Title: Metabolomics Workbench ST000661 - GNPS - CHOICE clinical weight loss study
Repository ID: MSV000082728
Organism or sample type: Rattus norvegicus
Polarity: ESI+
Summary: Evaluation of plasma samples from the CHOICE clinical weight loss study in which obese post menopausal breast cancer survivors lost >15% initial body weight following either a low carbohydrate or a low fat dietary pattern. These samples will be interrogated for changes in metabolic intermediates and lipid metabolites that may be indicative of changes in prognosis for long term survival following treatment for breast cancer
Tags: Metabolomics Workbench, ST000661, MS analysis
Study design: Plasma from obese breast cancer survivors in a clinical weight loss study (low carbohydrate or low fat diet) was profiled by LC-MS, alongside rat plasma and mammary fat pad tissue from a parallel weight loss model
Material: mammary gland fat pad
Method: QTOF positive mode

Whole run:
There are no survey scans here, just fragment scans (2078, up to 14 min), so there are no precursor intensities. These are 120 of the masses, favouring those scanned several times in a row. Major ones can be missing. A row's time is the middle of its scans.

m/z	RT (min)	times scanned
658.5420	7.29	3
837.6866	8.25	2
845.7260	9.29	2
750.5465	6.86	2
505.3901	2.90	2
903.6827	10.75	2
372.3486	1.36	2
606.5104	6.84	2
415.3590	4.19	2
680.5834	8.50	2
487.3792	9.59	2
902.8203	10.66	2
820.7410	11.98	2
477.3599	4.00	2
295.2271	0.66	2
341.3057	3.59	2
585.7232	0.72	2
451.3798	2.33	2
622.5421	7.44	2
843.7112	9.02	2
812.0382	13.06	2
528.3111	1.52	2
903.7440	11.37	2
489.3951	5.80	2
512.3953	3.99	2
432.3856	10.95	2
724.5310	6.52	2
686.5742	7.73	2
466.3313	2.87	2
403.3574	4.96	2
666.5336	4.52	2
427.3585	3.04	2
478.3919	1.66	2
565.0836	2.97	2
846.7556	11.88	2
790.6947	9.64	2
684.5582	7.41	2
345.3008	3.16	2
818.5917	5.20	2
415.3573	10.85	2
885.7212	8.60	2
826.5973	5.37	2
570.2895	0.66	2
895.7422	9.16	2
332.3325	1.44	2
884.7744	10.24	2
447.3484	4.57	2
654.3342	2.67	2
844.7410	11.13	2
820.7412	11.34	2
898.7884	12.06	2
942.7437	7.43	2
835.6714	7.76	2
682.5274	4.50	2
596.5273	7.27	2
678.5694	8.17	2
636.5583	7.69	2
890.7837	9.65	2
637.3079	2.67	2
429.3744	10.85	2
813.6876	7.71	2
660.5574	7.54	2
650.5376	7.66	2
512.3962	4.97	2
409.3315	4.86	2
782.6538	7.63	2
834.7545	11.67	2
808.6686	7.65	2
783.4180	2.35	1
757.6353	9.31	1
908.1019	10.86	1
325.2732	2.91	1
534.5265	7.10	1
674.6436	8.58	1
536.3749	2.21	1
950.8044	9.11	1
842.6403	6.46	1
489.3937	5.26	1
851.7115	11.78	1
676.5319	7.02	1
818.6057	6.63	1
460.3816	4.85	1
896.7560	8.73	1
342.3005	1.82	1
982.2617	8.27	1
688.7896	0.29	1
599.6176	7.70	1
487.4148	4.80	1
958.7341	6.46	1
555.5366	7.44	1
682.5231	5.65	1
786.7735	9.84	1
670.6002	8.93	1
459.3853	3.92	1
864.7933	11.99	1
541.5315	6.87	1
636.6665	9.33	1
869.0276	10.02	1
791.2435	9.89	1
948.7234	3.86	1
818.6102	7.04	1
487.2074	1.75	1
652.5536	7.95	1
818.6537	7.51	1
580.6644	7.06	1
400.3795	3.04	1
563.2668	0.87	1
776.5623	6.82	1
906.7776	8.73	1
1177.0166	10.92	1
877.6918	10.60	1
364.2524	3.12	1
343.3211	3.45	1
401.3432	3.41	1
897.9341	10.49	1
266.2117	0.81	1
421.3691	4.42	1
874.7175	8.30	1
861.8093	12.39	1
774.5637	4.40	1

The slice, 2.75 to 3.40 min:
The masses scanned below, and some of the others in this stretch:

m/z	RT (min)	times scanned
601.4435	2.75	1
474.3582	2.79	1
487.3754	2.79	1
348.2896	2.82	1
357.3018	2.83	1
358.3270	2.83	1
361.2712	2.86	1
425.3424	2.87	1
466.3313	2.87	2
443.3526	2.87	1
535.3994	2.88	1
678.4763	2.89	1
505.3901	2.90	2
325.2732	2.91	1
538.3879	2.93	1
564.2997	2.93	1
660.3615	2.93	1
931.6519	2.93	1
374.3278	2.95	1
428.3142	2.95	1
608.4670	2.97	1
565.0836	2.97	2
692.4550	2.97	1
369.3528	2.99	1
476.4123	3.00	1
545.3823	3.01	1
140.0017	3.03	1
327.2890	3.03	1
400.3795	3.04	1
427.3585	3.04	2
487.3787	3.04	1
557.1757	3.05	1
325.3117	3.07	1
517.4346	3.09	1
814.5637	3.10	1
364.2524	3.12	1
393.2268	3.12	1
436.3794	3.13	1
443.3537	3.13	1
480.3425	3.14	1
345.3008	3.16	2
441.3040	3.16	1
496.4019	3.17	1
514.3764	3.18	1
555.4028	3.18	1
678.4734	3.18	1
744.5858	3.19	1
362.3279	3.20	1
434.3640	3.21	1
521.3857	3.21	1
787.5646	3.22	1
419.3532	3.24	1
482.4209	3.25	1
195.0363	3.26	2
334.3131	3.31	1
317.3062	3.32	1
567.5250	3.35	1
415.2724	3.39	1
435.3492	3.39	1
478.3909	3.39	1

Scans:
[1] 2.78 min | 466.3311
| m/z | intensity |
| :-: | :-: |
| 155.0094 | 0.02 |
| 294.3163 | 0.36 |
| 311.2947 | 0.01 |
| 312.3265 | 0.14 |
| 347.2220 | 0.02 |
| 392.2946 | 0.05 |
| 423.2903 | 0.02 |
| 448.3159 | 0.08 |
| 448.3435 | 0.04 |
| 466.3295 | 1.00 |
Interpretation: C23H49NO6P+; most likely C23H48NO6P as [M+H]+. No structure assigned. Estimated probability 0.98.
Peak formulas, by exact mass:
m/z 466.3295 C23H49NO6P+ (precursor)
m/z 423.2903 C21H44O6P+ loss of C2H5N
m/z 392.2946 C20H43NO4P+ loss of C3H6O2
m/z 312.3265 C20H42NO+
m/z 294.3163 C20H40N+

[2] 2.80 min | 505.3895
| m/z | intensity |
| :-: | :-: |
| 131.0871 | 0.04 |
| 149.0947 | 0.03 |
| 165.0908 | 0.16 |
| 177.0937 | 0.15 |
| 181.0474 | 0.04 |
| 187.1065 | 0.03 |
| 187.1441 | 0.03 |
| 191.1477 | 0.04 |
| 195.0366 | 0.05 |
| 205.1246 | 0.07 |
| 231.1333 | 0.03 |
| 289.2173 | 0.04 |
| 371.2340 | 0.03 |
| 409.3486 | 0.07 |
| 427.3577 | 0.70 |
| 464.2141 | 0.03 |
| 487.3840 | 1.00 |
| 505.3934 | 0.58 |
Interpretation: Ion formula probably C31H53O5+. A better scan would help confirm this.

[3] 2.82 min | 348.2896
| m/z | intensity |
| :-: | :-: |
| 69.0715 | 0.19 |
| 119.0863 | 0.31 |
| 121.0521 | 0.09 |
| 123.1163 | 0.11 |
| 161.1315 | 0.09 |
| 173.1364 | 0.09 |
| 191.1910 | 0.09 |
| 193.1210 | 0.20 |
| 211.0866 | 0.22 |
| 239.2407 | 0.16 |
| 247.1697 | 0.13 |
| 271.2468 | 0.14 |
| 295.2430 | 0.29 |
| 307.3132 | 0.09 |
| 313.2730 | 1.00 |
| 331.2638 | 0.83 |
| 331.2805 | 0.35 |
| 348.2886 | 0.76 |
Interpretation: Ion formula probably C22H38NO2+.

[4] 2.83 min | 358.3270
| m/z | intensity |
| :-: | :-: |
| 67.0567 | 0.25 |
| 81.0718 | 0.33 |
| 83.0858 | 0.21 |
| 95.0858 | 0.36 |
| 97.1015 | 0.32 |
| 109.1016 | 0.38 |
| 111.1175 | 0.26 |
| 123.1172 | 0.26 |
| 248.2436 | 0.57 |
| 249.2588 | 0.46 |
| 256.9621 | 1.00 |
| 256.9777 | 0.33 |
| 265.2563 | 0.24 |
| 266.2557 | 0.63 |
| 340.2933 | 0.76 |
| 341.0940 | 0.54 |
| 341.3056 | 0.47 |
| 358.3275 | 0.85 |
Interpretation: Low-mass fragments fit 123.1172 C9H15+, 111.1175 C8H15+, 109.1016 C8H13+, 97.1015 C7H13+, 95.0858 C7H11+, 83.0858 C6H11+. No formula scored well. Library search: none.

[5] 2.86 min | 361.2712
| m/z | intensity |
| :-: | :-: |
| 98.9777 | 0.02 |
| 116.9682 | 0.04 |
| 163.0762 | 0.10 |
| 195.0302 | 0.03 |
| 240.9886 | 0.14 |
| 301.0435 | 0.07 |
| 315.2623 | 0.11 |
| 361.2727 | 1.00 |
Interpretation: Ion formula probably C21H38NaO3+. This ion alone may not settle the call.

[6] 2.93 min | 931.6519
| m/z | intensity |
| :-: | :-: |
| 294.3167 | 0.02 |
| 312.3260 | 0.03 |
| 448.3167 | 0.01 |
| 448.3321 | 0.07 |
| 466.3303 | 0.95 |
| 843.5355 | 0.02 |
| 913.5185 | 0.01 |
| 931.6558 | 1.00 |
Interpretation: Comes out with scan 1, and together they fit one molecule, C23H48NO6P, as [M+H]+ there and [2M+H]+ here. A weak lead: LPE O-18:1, C23H48NO6P, [2M+H]+. This ion alone may not settle the call. Estimated probability 0.63.

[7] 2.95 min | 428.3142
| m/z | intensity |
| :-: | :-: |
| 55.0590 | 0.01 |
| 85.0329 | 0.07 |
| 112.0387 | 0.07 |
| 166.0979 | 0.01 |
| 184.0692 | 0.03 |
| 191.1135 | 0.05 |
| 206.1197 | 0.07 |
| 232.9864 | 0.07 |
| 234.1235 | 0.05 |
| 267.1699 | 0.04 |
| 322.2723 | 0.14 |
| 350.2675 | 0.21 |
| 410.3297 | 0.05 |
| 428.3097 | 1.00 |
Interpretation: Mass differences fit C6H6 to 350.2675. Low-mass fragments fit 112.0387 C5H6NO2+. No formula scored well. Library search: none.

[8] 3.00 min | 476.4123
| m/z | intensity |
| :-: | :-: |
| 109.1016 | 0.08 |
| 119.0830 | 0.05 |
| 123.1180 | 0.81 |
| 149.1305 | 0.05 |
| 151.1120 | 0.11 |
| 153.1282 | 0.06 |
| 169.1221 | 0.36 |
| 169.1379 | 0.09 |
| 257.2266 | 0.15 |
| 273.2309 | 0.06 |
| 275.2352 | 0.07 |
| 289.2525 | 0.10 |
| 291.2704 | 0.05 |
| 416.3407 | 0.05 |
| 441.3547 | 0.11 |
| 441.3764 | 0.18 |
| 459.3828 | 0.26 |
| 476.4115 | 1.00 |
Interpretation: The ion is C30H54NO3+. Estimated probability 0.93.
Peak formulas, by exact mass:
m/z 476.4115 C30H54NO3+ (precursor)
m/z 459.3828 C30H51O3+ loss of NH3
m/z 441.3764 C30H49O2+ loss of H2O + NH3
m/z 291.2704 C20H35O+
m/z 289.2525 C20H33O+
m/z 257.2266 C19H29+
m/z 169.1221 C10H17O2+
m/z 153.1282 C10H17O+
m/z 151.1120 C10H15O+
m/z 123.1180 C9H15+
m/z 109.1016 C8H13+

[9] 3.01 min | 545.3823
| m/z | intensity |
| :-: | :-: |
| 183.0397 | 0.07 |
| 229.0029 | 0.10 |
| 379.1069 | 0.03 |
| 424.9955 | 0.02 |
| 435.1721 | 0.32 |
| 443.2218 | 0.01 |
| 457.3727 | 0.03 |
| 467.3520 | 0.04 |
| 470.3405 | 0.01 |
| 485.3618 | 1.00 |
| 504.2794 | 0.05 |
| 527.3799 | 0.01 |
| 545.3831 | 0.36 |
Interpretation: C31H54NaO6+; most likely C31H54O6 as [M+Na]+. No structure assigned. A better scan would help confirm this. Estimated probability 0.87.
Peak formulas, by exact mass:
m/z 545.3831 C31H54NaO6+ (precursor)
m/z 485.3618 C29H50NaO4+ loss of C2H4O2

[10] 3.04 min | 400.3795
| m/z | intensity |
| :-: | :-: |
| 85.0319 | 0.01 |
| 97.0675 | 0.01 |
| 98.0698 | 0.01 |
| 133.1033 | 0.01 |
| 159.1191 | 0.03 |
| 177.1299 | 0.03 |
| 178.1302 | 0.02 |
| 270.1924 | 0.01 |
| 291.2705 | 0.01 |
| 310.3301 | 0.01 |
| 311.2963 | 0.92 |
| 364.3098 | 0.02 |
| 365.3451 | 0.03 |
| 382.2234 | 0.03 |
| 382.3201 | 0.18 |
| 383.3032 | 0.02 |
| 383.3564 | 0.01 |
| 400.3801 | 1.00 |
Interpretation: Ion formula probably C24H50NO3+. Estimated probability 0.86.
Peak formulas, by exact mass:
m/z 400.3801 C24H50NO3+ (precursor)
m/z 311.2963 C20H39O2+ loss of C4H11NO

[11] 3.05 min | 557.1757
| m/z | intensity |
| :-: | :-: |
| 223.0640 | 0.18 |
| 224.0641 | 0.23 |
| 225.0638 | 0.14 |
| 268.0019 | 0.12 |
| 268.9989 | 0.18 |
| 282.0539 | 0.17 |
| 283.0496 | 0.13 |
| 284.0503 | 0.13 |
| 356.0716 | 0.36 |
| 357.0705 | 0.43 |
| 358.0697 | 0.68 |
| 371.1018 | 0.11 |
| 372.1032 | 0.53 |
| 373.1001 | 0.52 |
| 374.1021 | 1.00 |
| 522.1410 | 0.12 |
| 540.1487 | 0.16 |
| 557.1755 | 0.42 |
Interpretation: Mass differences fit NH3 to 540.1487. Formula candidates: C23H33N4O8S2+, score 0.22. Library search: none.

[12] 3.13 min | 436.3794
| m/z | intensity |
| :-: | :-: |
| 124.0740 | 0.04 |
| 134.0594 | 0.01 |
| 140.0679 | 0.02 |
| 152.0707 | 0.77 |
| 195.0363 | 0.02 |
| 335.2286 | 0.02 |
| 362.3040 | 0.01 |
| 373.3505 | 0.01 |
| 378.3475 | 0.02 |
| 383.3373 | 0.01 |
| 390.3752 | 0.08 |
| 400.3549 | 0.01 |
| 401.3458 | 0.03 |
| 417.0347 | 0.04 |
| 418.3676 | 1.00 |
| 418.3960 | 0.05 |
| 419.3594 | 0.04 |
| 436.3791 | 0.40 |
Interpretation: The ion is C27H50NO3+. Estimated probability 0.99.
Peak formulas, by exact mass:
m/z 436.3791 C27H50NO3+ (precursor)
m/z 418.3676 C27H48NO2+ loss of H2O
m/z 390.3752 C26H48NO+ loss of CH2O2
m/z 152.0707 C8H10NO2+

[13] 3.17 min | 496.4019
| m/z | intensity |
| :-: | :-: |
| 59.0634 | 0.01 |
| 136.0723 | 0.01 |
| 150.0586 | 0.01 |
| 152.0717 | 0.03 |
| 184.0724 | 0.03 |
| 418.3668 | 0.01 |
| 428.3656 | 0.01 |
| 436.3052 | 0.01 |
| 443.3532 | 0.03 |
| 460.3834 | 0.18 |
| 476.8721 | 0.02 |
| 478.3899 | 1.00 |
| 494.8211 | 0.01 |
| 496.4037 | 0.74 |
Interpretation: Ion formula probably C29H54NO5+. Estimated probability 0.67.
Peak formulas, by exact mass:
m/z 496.4037 C29H54NO5+ (precursor)
m/z 478.3899 C29H52NO4+ loss of H2O

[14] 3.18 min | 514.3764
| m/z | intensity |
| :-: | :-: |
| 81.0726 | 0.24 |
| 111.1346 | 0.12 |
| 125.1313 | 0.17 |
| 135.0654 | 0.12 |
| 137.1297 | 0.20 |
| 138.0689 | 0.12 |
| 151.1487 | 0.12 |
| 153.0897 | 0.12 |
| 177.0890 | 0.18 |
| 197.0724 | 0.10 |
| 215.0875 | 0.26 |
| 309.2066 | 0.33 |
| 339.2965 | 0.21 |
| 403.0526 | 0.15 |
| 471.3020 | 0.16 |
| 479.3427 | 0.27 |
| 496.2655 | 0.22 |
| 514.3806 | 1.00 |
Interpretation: Low-mass fragments fit 151.1487 C11H19+. No formula scored well. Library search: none.

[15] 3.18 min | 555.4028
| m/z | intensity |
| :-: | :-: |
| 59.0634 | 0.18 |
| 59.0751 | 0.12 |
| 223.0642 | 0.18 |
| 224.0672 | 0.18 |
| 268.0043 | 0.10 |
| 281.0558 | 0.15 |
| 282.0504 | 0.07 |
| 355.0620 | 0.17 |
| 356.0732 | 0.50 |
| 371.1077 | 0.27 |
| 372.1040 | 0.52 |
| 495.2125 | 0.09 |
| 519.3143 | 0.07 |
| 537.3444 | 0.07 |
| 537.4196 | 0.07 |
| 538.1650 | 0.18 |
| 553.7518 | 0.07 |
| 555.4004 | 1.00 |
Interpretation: Ion formula probably C30H55N2O7+. This ion alone may not settle the call.

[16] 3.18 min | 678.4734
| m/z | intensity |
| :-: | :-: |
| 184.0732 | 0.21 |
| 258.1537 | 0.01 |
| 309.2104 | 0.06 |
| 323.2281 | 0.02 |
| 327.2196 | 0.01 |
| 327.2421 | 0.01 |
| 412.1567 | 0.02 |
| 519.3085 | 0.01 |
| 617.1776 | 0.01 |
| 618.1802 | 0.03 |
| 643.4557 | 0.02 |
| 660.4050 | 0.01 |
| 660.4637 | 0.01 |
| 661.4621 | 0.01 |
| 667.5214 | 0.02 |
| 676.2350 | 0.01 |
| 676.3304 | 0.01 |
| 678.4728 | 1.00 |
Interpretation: Ion formula probably C35H69NO9P+. Estimated probability 0.76.
Peak formulas, by exact mass:
m/z 678.4728 C35H69NO9P+ (precursor)
m/z 660.4637 C35H67NO8P+ loss of H2O
m/z 309.2104 C21H27NO+•
m/z 184.0732 C5H15NO4P+

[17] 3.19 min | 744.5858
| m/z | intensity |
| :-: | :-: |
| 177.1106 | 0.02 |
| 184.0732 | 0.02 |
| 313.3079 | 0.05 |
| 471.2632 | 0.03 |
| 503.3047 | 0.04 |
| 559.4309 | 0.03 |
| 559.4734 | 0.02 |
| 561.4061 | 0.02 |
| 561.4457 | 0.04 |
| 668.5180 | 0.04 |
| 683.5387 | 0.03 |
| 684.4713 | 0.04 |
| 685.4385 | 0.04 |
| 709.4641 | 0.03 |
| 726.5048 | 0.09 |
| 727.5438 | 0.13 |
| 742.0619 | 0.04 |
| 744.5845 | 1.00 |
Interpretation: Ion formula probably C38H82NO12+. This spectrum alone may not be enough to confirm it.

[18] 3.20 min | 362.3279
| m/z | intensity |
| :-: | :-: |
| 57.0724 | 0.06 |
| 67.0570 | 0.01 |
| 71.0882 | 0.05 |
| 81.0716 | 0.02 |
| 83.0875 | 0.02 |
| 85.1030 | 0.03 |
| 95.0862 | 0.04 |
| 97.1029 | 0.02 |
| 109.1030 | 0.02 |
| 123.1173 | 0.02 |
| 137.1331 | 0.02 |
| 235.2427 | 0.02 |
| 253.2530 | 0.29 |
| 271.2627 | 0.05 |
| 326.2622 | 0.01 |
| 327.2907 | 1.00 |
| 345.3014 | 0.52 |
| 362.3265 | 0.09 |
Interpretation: Likely the lipid MG 17:0 (C20H40O4, [M+NH4]+). Estimated probability 0.83.
Peak formulas, by exact mass:
m/z 362.3265 C20H44NO4+ (precursor)
m/z 345.3014 C20H41O4+ loss of NH3
m/z 327.2907 C20H39O3+ loss of H2O + NH3
m/z 271.2627 C17H35O2+ loss of C3H9NO2
m/z 253.2530 C17H33O+
m/z 95.0862 C7H11+

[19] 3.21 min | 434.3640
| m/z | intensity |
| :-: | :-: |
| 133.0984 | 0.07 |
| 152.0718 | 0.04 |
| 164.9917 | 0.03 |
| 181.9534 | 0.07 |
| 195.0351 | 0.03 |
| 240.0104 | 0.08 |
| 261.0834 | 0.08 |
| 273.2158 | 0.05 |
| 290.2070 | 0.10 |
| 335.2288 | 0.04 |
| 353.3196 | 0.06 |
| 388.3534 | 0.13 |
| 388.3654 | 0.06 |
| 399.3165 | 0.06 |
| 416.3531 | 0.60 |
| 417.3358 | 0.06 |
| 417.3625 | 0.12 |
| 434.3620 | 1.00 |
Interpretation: The ion is C27H48NO3+. Estimated probability 0.98.
Candidates for C27H44O3 [M+NH4]+, with the chance of each:
Tigogenin, CC1CCC2(OC1)OC1CC3C4CCC5CC(O)CCC5(C)C4CCC3(C)C1C2C: 14%
none of these: 86%
Peak formulas, by exact mass:
m/z 434.3620 C27H48NO3+ (precursor)
m/z 417.3625 C27H47NO2+•
m/z 417.3358 C27H45O3+ loss of NH3
m/z 416.3531 C27H46NO2+ loss of H2O
m/z 353.3196 C26H41+
m/z 152.0718 C8H10NO2+

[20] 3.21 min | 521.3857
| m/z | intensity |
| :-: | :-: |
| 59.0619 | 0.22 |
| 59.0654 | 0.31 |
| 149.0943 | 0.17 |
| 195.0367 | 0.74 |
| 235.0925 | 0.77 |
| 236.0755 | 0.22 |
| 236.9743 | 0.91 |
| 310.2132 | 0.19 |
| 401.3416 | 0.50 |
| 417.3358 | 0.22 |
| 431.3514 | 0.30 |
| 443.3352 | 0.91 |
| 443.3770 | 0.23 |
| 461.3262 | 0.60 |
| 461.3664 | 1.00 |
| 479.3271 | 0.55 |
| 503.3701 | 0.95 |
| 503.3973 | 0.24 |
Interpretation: Ion formula probably C31H53O6+.

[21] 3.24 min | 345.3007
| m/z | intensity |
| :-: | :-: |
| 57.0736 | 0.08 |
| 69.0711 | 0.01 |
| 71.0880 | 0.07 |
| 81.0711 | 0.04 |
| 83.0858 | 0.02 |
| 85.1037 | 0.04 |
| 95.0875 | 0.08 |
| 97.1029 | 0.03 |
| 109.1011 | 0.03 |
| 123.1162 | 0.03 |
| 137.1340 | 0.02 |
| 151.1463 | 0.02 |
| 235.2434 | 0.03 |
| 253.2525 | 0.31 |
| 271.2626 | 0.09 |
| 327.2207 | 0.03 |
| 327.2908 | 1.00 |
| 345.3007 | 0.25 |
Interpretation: Appears at about the same time as scan 18, and the two masses fit one molecule, C20H40O4, as [M+NH4]+ there and [M+H]+ here. A weak lead: MG 17:0, C20H40O4, [M+H]+. A better scan would help confirm this. Estimated probability 0.58.
Peak formulas, by exact mass:
m/z 345.3007 C20H41O4+ (precursor)
m/z 327.2908 C20H39O3+ loss of H2O
m/z 271.2626 C17H35O2+ loss of C3H6O2
m/z 253.2525 C17H33O+ loss of C3H8O3
m/z 81.0711 C6H9+

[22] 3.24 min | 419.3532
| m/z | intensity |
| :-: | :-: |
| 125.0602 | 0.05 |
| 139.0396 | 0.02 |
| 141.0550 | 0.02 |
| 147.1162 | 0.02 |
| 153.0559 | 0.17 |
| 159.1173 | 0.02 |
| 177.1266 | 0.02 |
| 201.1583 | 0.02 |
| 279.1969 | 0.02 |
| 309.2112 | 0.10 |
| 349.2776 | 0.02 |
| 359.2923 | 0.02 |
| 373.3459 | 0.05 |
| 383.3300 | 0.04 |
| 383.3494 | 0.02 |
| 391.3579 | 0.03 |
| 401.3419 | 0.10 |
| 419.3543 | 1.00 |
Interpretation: The ion is C27H47O3+. Estimated probability 0.91.
Peak formulas, by exact mass:
m/z 419.3543 C27H47O3+ (precursor)
m/z 401.3419 C27H45O2+ loss of H2O
m/z 391.3579 C26H47O2+ loss of CO
m/z 383.3300 C27H43O+ loss of 2 H2O
m/z 373.3459 C26H45O+ loss of CH2O2
m/z 279.1969 C17H27O3+
m/z 159.1173 C12H15+
m/z 153.0559 C8H9O3+
m/z 141.0550 C7H9O3+
m/z 139.0396 C7H7O3+
m/z 125.0602 C7H9O2+

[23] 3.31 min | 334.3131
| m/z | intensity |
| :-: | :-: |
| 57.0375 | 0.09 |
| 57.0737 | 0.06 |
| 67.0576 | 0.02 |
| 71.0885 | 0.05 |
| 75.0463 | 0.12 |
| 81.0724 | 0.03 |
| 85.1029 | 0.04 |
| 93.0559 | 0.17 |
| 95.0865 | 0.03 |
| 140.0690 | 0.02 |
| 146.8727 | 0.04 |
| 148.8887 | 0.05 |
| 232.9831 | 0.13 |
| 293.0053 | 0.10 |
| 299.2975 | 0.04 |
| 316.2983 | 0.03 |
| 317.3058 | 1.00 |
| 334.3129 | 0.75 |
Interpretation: Ion formula probably C22H40NO+. A better scan would help confirm this.

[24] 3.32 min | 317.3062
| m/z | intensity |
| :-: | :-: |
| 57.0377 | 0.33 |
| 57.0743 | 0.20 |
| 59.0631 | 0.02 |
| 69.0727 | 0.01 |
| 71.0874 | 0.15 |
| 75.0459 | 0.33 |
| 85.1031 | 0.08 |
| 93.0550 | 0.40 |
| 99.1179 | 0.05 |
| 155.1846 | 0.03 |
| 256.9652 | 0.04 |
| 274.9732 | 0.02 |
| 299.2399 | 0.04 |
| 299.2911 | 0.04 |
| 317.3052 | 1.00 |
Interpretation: The ion is C19H41O3+. A better scan would help confirm this.

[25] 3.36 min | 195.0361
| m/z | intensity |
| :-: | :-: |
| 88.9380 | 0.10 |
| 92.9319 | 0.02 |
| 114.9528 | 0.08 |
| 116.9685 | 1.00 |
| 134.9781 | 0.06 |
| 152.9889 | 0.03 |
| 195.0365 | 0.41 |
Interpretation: Likely inorganic or metal-containing ion. Estimated probability 0.80.

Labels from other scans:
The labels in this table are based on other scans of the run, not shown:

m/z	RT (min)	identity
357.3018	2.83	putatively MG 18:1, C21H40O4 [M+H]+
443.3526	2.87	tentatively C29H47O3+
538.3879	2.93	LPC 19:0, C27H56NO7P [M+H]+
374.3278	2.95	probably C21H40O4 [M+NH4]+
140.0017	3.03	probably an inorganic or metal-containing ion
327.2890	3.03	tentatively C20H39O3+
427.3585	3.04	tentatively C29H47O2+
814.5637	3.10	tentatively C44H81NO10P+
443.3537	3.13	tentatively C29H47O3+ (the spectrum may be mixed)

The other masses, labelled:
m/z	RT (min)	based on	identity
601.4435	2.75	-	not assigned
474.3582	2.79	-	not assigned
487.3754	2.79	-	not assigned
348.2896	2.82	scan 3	tentatively C22H38NO2+
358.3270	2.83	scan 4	not assigned
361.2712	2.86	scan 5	tentatively C21H38NaO3+
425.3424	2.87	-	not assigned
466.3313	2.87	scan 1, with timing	probably [M+H]+ of the molecule that gives 931.6519 (tentatively LPE O-18:1)
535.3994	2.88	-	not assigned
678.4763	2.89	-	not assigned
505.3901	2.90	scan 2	tentatively C31H53O5+
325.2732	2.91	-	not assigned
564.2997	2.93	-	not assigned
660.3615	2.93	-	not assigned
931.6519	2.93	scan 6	tentatively LPE O-18:1, C23H48NO6P [2M+H]+
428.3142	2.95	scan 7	not assigned
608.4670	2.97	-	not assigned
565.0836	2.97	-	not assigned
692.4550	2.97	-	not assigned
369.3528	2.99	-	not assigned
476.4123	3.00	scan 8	C30H54NO3+
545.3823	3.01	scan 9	probably C31H54O6 [M+Na]+
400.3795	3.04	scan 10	tentatively C24H50NO3+
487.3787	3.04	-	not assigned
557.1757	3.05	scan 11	not assigned
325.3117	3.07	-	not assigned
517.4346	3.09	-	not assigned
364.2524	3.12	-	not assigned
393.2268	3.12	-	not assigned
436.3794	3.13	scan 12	C27H50NO3+
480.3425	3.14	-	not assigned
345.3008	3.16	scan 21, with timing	probably [M+H]+ of the molecule that gives 362.3279 (likely MG 17:0)
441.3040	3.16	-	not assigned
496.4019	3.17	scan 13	tentatively C29H54NO5+
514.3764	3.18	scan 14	not assigned
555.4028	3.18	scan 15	tentatively C30H55N2O7+
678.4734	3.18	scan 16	tentatively C35H69NO9P+
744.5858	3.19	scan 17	tentatively C38H82NO12+
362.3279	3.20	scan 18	likely MG 17:0, C20H40O4 [M+NH4]+
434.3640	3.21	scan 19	C27H48NO3+
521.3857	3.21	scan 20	tentatively C31H53O6+
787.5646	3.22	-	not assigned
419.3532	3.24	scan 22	C27H47O3+
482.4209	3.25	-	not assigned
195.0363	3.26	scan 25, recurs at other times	probably an inorganic or metal-containing ion (perhaps background, or a peak's tail)
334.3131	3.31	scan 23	tentatively C22H40NO+
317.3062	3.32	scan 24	probably C19H41O3+
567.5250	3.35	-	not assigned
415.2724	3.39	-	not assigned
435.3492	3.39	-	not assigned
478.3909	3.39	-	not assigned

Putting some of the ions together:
- At 2.93 min, 2 masses probably come from one molecule, tentatively LPE O-18:1 (C23H48NO6P): 931.6519 [2M+H]+ and 466.3313 [M+H]+.
- At 3.20 min, 2 masses probably come from one molecule, likely MG 17:0 (C20H40O4): 362.3279 [M+NH4]+ and 345.3008 [M+H]+.